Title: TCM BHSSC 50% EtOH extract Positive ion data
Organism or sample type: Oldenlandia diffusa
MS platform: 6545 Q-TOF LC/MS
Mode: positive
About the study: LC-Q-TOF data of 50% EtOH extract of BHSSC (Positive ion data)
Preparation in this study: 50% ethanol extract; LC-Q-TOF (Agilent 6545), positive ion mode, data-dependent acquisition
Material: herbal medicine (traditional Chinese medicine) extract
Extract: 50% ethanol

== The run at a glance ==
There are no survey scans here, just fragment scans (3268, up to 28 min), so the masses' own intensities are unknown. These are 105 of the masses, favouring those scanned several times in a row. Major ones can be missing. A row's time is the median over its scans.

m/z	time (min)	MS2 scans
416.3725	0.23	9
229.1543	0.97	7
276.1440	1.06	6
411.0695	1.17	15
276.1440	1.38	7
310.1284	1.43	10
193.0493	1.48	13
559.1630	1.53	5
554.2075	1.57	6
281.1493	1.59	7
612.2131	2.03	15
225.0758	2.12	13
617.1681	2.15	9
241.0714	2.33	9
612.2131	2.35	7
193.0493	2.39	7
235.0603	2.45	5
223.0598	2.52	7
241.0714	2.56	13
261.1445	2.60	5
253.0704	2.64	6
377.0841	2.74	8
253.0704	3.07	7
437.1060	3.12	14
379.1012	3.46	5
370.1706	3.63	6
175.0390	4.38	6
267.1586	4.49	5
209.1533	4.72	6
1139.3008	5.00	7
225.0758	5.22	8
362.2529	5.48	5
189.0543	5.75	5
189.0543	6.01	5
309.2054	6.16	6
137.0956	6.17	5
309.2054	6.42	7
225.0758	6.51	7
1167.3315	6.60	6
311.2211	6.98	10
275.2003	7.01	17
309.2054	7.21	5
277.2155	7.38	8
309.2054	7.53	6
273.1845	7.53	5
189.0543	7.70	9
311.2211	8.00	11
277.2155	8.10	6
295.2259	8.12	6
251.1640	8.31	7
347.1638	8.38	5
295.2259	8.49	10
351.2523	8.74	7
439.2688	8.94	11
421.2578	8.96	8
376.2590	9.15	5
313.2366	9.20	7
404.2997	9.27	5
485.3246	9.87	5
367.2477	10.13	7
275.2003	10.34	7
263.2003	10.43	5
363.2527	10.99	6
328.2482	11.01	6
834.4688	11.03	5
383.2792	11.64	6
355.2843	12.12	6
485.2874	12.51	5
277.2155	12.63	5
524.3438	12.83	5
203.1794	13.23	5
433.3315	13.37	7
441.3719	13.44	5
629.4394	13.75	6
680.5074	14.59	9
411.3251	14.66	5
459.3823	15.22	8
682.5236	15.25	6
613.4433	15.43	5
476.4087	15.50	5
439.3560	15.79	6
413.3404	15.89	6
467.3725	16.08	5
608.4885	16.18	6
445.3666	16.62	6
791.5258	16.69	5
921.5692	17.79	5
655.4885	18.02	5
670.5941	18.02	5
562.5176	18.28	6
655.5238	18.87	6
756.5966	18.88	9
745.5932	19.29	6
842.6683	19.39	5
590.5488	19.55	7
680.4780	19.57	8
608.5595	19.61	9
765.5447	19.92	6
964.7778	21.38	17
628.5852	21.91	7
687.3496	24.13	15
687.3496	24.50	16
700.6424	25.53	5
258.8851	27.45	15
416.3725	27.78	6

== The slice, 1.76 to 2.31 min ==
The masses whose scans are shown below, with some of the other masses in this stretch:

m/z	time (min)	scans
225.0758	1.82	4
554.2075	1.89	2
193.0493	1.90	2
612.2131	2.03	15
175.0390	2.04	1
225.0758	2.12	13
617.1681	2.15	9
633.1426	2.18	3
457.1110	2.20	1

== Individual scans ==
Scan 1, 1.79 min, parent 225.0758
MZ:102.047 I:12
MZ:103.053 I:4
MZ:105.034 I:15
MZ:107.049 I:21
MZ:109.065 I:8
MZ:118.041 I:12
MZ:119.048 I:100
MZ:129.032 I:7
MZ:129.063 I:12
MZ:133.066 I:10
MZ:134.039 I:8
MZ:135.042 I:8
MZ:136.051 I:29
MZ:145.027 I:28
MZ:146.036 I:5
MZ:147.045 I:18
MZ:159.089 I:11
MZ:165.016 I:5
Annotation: C11H13O5+; most likely C11H12O5 as [M+H]+. No structure assigned.
Peak formulas, by exact mass:
  m/z 165.016 C8H5O4+ (C3H8O lost)
  m/z 145.027 C9H5O2+
  m/z 136.051 C8H8O2+•
  m/z 129.032 C9H5O+
  m/z 119.048 C8H7O+
  m/z 118.041 C8H6O+•
  m/z 109.065 C7H9O+
  m/z 107.049 C7H7O+
  m/z 105.034 C7H5O+
  m/z 102.047 C8H6+•
Ranked candidates for C11H12O5 [M+H]+:
  Sinapic acid, COc1cc(C=CC(=O)O)cc(OC)c1O 0.30
  other 0.70

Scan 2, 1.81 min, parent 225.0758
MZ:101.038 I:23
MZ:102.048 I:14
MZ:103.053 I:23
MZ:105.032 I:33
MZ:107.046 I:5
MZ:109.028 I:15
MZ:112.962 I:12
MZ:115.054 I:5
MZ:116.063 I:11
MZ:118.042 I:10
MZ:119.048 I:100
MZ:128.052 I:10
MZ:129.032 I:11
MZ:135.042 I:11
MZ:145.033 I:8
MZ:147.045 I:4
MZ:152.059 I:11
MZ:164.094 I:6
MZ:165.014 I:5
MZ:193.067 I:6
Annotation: C11H13O5+; most likely C11H12O5 as [M+H]+. No structure assigned. A better scan would help confirm this.
Peak formulas, by exact mass:
  m/z 129.032 C9H5O+
  m/z 119.048 C8H7O+
  m/z 115.054 C9H7+
  m/z 109.028 C6H5O2+
  m/z 105.032 C7H5O+
  m/z 103.053 C8H7+
  m/z 101.038 C8H5+
Ranked candidates for C11H12O5 [M+H]+:
  Sinapic acid, COc1cc(C=CC(=O)O)cc(OC)c1O 0.24
  other 0.76

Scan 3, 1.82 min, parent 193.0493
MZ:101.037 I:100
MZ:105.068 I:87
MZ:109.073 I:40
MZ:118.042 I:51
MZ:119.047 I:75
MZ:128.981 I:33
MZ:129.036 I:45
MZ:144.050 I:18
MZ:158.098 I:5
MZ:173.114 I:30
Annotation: Ion formula probably C10H9O4+. Much of the strong signal is not assigned to this ion.

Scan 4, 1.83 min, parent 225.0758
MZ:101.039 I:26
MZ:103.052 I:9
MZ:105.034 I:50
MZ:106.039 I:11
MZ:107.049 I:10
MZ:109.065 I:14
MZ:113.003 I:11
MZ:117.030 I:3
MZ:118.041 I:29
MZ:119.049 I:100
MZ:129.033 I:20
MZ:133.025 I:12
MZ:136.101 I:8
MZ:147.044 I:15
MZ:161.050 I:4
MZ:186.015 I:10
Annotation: Ion formula probably C11H13O5+.
Peak formulas, by exact mass:
  m/z 147.044 C9H7O2+ (C2H6O3 lost)
  m/z 129.033 C9H5O+
  m/z 119.049 C8H7O+
  m/z 118.041 C8H6O+•
  m/z 109.065 C7H9O+
  m/z 107.049 C7H7O+
  m/z 105.034 C7H5O+
Ranked candidates for C11H12O5 [M+H]+:
  Sinapic acid, COc1cc(C=CC(=O)O)cc(OC)c1O 0.13
  COC(=O)C1=COC(=O)C2C(CO)=CCC12 0.04
  other 0.83

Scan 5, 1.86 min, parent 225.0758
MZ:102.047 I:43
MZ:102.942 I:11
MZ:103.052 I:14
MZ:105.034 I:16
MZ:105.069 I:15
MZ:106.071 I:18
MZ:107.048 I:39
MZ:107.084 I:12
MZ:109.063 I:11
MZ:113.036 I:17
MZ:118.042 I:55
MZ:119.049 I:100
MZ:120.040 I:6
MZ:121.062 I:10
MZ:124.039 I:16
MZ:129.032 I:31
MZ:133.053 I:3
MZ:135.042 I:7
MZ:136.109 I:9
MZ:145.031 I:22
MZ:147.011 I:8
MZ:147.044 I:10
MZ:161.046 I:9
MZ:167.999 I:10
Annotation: C11H13O5+; most likely C11H12O5 as [M+H]+. No structure assigned. A better scan would help confirm this.
Peak formulas, by exact mass:
  m/z 129.032 C9H5O+
  m/z 119.049 C8H7O+
  m/z 109.063 C7H9O+
  m/z 107.084 C8H11+
  m/z 107.048 C7H7O+
  m/z 105.069 C8H9+
  m/z 102.047 C8H6+•
Ranked candidates for C11H12O5 [M+H]+:
  Sinapic acid, COc1cc(C=CC(=O)O)cc(OC)c1O 0.24
  other 0.76

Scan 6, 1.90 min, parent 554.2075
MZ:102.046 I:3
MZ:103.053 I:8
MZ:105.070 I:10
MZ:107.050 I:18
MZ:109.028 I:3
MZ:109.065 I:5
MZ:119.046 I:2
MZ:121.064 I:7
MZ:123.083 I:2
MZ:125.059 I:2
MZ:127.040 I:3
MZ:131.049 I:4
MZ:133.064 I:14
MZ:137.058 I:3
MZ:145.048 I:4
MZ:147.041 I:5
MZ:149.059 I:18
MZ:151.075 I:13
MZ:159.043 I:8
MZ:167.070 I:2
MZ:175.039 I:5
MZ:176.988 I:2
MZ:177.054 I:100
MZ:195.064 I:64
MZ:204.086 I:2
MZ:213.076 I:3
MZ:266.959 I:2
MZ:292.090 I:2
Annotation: C22H36NO15+; most likely C22H32O15 as [M+NH4]+. No structure assigned.
Peak formulas, by exact mass:
  m/z 195.064 C10H11O4+
  m/z 177.054 C10H9O3+
  m/z 175.039 C10H7O3+
  m/z 159.043 C10H7O2+
  m/z 151.075 C9H11O2+
  m/z 149.059 C9H9O2+
  m/z 133.064 C9H9O+
  m/z 131.049 C9H7O+
  m/z 121.064 C8H9O+
  m/z 109.065 C7H9O+
  m/z 107.050 C7H7O+
  m/z 105.070 C8H9+
  m/z 103.053 C8H7+

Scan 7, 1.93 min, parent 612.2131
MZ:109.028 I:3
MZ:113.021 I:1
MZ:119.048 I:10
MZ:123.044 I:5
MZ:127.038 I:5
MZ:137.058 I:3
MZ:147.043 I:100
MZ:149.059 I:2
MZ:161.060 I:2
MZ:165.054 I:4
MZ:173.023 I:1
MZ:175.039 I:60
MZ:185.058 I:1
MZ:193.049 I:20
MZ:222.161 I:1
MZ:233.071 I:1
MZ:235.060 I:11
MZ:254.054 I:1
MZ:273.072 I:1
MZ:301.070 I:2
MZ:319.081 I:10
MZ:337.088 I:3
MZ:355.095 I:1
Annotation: C24H38NO17+; most likely C24H34O17 as [M+NH4]+. No structure assigned. Class: Prenol lipids.
Peak formulas, by exact mass:
  m/z 319.081 C16H15O7+
  m/z 193.049 C10H9O4+
  m/z 175.039 C10H7O3+
  m/z 147.043 C9H7O2+
  m/z 127.038 C6H7O3+
  m/z 123.044 C7H7O2+
  m/z 119.048 C8H7O+

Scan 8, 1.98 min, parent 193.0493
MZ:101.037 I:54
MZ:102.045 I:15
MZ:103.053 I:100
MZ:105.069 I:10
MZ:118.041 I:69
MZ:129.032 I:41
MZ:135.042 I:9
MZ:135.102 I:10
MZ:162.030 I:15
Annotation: C10H9O4+; most likely C10H8O4 as [M+H]+. No structure assigned.
Peak formulas, by exact mass:
  m/z 162.030 C9H6O3+•
  m/z 129.032 C9H5O+ (CH2O2 + H2O lost)
  m/z 118.041 C8H6O+•
  m/z 105.069 C8H9+ (C2O4 lost)
  m/z 103.053 C8H7+ (C2H2O4 lost)
  m/z 102.045 C8H6+•
  m/z 101.037 C8H5+ (C2H4O4 lost)
Ranked candidates for C10H8O4 [M+H]+:
  4-[(E)-2-carboxyethenyl]benzoic acid, O=C(O)C=Cc1ccc(C(=O)O)cc1 0.08
  cubane-1,4-dicarboxylic acid, O=C(O)C12C3C4C1C1C2C3C41C(=O)O 0.07
  other 0.85

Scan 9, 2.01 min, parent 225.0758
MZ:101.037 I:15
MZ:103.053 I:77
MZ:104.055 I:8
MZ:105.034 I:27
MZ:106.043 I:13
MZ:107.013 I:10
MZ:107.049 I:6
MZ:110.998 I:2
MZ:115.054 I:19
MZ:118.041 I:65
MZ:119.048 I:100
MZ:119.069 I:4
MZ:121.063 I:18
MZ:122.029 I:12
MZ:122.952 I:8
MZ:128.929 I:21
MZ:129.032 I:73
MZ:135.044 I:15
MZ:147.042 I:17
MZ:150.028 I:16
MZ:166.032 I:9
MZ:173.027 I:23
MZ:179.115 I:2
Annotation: Ion formula probably C11H13O5+. A better scan would help confirm this.
Peak formulas, by exact mass:
  m/z 135.044 C8H7O2+ (C3H6O3 lost)
  m/z 129.032 C9H5O+
  m/z 119.048 C8H7O+
  m/z 118.041 C8H6O+•
  m/z 115.054 C9H7+
  m/z 107.049 C7H7O+
  m/z 103.053 C8H7+
  m/z 101.037 C8H5+
Ranked candidates for C11H12O5 [M+H]+:
  Sinapic acid, COc1cc(C=CC(=O)O)cc(OC)c1O 0.19
  other 0.81

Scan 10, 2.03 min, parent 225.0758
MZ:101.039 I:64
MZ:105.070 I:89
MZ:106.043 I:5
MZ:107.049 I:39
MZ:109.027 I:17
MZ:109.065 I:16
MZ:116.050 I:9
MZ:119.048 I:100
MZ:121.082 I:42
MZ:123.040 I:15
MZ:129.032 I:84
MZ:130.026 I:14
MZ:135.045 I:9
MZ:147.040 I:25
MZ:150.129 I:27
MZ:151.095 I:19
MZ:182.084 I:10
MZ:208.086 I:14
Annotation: C11H13O5+; most likely C11H12O5 as [M+H]+. No structure assigned. A better scan would help confirm this.
Peak formulas, by exact mass:
  m/z 129.032 C9H5O+
  m/z 119.048 C8H7O+
  m/z 109.065 C7H9O+
  m/z 109.027 C6H5O2+
  m/z 107.049 C7H7O+
  m/z 105.070 C8H9+
  m/z 101.039 C8H5+
Ranked candidates for C11H12O5 [M+H]+:
  Sinapic acid, COc1cc(C=CC(=O)O)cc(OC)c1O 0.19
  other 0.81

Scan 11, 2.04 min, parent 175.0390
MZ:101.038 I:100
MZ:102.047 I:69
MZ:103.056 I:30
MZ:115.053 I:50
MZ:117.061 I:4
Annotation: Ion formula probably C10H7O3+. May be an in-source fragment.
Peak formulas, by exact mass:
  m/z 101.038 C8H5+ (C2H2O3 lost)

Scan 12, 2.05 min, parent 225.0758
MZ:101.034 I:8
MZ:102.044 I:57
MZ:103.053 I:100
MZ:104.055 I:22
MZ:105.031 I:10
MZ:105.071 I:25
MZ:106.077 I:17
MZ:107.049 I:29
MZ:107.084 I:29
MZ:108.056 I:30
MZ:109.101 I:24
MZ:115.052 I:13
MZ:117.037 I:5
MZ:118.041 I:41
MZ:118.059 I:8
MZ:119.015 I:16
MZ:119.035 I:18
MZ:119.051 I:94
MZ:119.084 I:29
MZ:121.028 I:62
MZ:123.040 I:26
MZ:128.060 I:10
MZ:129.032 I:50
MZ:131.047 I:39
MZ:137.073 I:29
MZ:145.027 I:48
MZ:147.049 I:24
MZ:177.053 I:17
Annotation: Ion formula probably C11H13O5+. A better scan would help confirm this.

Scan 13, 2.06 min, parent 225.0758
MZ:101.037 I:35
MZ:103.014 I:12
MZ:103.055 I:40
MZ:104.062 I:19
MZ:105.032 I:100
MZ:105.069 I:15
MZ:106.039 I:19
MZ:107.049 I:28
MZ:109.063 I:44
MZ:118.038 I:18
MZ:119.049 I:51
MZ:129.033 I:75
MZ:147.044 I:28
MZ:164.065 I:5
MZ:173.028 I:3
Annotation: C11H13O5+; most likely C11H12O5 as [M+H]+. No structure assigned. A better scan would help confirm this.
Peak formulas, by exact mass:
  m/z 129.033 C9H5O+
  m/z 119.049 C8H7O+
  m/z 107.049 C7H7O+
  m/z 105.069 C8H9+
  m/z 105.032 C7H5O+
  m/z 104.062 C8H8+•
  m/z 101.037 C8H5+

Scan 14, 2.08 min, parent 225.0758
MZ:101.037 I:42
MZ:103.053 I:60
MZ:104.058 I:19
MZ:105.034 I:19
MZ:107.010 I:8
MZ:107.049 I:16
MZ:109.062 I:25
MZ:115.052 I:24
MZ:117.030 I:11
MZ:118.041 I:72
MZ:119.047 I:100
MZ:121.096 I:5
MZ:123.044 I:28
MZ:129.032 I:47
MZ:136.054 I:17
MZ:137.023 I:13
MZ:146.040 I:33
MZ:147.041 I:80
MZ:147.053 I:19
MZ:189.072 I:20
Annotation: Composition C11H13O5+; not identified further. A better scan would help confirm this. Much of the strong signal is not assigned to this ion.

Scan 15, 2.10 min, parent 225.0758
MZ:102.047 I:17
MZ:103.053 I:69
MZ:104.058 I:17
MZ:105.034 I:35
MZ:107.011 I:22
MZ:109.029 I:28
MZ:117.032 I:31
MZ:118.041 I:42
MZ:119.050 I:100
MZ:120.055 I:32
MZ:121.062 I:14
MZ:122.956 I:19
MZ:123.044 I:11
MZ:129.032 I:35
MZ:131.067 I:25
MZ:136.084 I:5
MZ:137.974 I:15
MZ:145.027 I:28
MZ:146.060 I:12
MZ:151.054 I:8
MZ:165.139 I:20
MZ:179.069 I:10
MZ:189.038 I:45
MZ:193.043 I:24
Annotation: Composition C11H13O5+; not identified further. A better scan would help confirm this.

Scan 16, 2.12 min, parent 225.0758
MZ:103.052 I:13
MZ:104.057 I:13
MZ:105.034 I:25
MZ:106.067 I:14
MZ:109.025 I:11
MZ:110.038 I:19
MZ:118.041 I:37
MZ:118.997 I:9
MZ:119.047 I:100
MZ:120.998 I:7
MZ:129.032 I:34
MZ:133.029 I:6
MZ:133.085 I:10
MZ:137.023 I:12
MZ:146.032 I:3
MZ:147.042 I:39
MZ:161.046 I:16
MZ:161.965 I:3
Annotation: Ion formula probably C11H13O5+. Much of the strong signal is not assigned to this ion.

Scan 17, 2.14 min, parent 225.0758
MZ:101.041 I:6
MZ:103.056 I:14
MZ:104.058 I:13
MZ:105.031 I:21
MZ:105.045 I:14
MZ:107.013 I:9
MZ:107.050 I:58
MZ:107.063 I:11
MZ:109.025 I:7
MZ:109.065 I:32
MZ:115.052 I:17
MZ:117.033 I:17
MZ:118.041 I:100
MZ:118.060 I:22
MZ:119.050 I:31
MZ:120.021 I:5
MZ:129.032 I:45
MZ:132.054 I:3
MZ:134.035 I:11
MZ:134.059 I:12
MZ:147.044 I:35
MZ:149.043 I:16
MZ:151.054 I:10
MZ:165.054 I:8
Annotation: Composition C11H13O5+; not identified further. A better scan would help confirm this.

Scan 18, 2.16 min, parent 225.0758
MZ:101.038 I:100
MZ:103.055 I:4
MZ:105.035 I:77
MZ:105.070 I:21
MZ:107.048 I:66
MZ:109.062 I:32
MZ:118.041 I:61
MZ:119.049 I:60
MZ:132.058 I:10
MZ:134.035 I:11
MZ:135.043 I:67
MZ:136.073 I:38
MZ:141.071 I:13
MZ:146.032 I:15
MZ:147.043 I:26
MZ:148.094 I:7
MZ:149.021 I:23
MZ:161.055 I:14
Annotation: C11H13O5+; most likely C11H12O5 as [M+H]+. No structure assigned.
Peak formulas, by exact mass:
  m/z 147.043 C9H7O2+ (C2H6O3 lost)
  m/z 135.043 C8H7O2+ (C3H6O3 lost)
  m/z 134.035 C8H6O2+•
  m/z 119.049 C8H7O+
  m/z 118.041 C8H6O+•
  m/z 107.048 C7H7O+
  m/z 105.070 C8H9+
  m/z 101.038 C8H5+
Ranked candidates for C11H12O5 [M+H]+:
  Sinapic acid, COc1cc(C=CC(=O)O)cc(OC)c1O 0.24
  other 0.76

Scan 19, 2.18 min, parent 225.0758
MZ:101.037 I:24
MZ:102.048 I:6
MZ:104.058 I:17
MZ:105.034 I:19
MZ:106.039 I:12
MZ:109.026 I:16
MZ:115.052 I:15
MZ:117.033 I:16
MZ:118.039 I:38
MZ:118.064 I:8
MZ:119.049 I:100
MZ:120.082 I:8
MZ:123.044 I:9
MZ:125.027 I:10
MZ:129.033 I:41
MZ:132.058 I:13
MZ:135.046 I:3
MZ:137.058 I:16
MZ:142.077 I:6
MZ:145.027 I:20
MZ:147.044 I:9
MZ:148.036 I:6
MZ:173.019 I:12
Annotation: C11H13O5+; most likely C11H12O5 as [M+H]+. No structure assigned. A better scan would help confirm this.
Peak formulas, by exact mass:
  m/z 145.027 C9H5O2+
  m/z 137.058 C8H9O2+ (C3H4O3 lost)
  m/z 129.033 C9H5O+
  m/z 123.044 C7H7O2+
  m/z 119.049 C8H7O+
  m/z 117.033 C8H5O+
  m/z 105.034 C7H5O+
  m/z 101.037 C8H5+
Ranked candidates for C11H12O5 [M+H]+:
  Sinapic acid, COc1cc(C=CC(=O)O)cc(OC)c1O 0.19
  other 0.81

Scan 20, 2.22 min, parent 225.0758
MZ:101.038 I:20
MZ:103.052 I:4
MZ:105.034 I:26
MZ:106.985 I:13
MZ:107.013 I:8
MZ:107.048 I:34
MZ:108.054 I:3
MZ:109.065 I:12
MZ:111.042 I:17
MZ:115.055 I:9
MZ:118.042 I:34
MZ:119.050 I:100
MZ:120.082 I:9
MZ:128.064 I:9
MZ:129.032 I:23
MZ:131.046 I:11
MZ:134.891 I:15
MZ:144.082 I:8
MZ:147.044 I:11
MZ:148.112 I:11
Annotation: Composition C11H13O5+; not identified further. A better scan would help confirm this.

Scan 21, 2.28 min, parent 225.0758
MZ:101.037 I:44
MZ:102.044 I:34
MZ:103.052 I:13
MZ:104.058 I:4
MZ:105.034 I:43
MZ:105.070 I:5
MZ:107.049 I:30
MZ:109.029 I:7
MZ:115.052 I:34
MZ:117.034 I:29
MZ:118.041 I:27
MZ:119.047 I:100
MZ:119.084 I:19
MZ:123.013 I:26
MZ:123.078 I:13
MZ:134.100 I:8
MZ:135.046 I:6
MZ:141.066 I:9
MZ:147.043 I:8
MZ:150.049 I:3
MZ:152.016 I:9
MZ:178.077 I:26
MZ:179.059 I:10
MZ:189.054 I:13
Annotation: C11H13O5+; most likely C11H12O5 as [M+H]+. No structure assigned. Much of the strong signal is not assigned to this ion.

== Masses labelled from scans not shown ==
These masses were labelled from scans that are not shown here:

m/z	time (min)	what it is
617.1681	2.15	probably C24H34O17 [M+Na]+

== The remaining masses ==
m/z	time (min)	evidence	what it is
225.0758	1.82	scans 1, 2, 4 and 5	probably C11H12O5 [M+H]+
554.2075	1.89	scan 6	probably C22H32O15 [M+NH4]+
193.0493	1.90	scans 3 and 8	probably C10H8O4 [M+H]+
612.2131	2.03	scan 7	probably C24H34O17 [M+NH4]+
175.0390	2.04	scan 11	tentatively C10H7O3+
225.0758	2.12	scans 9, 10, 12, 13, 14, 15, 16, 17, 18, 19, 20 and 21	probably C11H12O5 [M+H]+
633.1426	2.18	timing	probably [M+K]+ of the molecule that gives 617.1681 (C24H34O17)
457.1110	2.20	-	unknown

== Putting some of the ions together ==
- At 2.15 min, 2 masses probably come from one molecule, C24H34O17: 617.1681 [M+Na]+ and 633.1426 [M+K]+.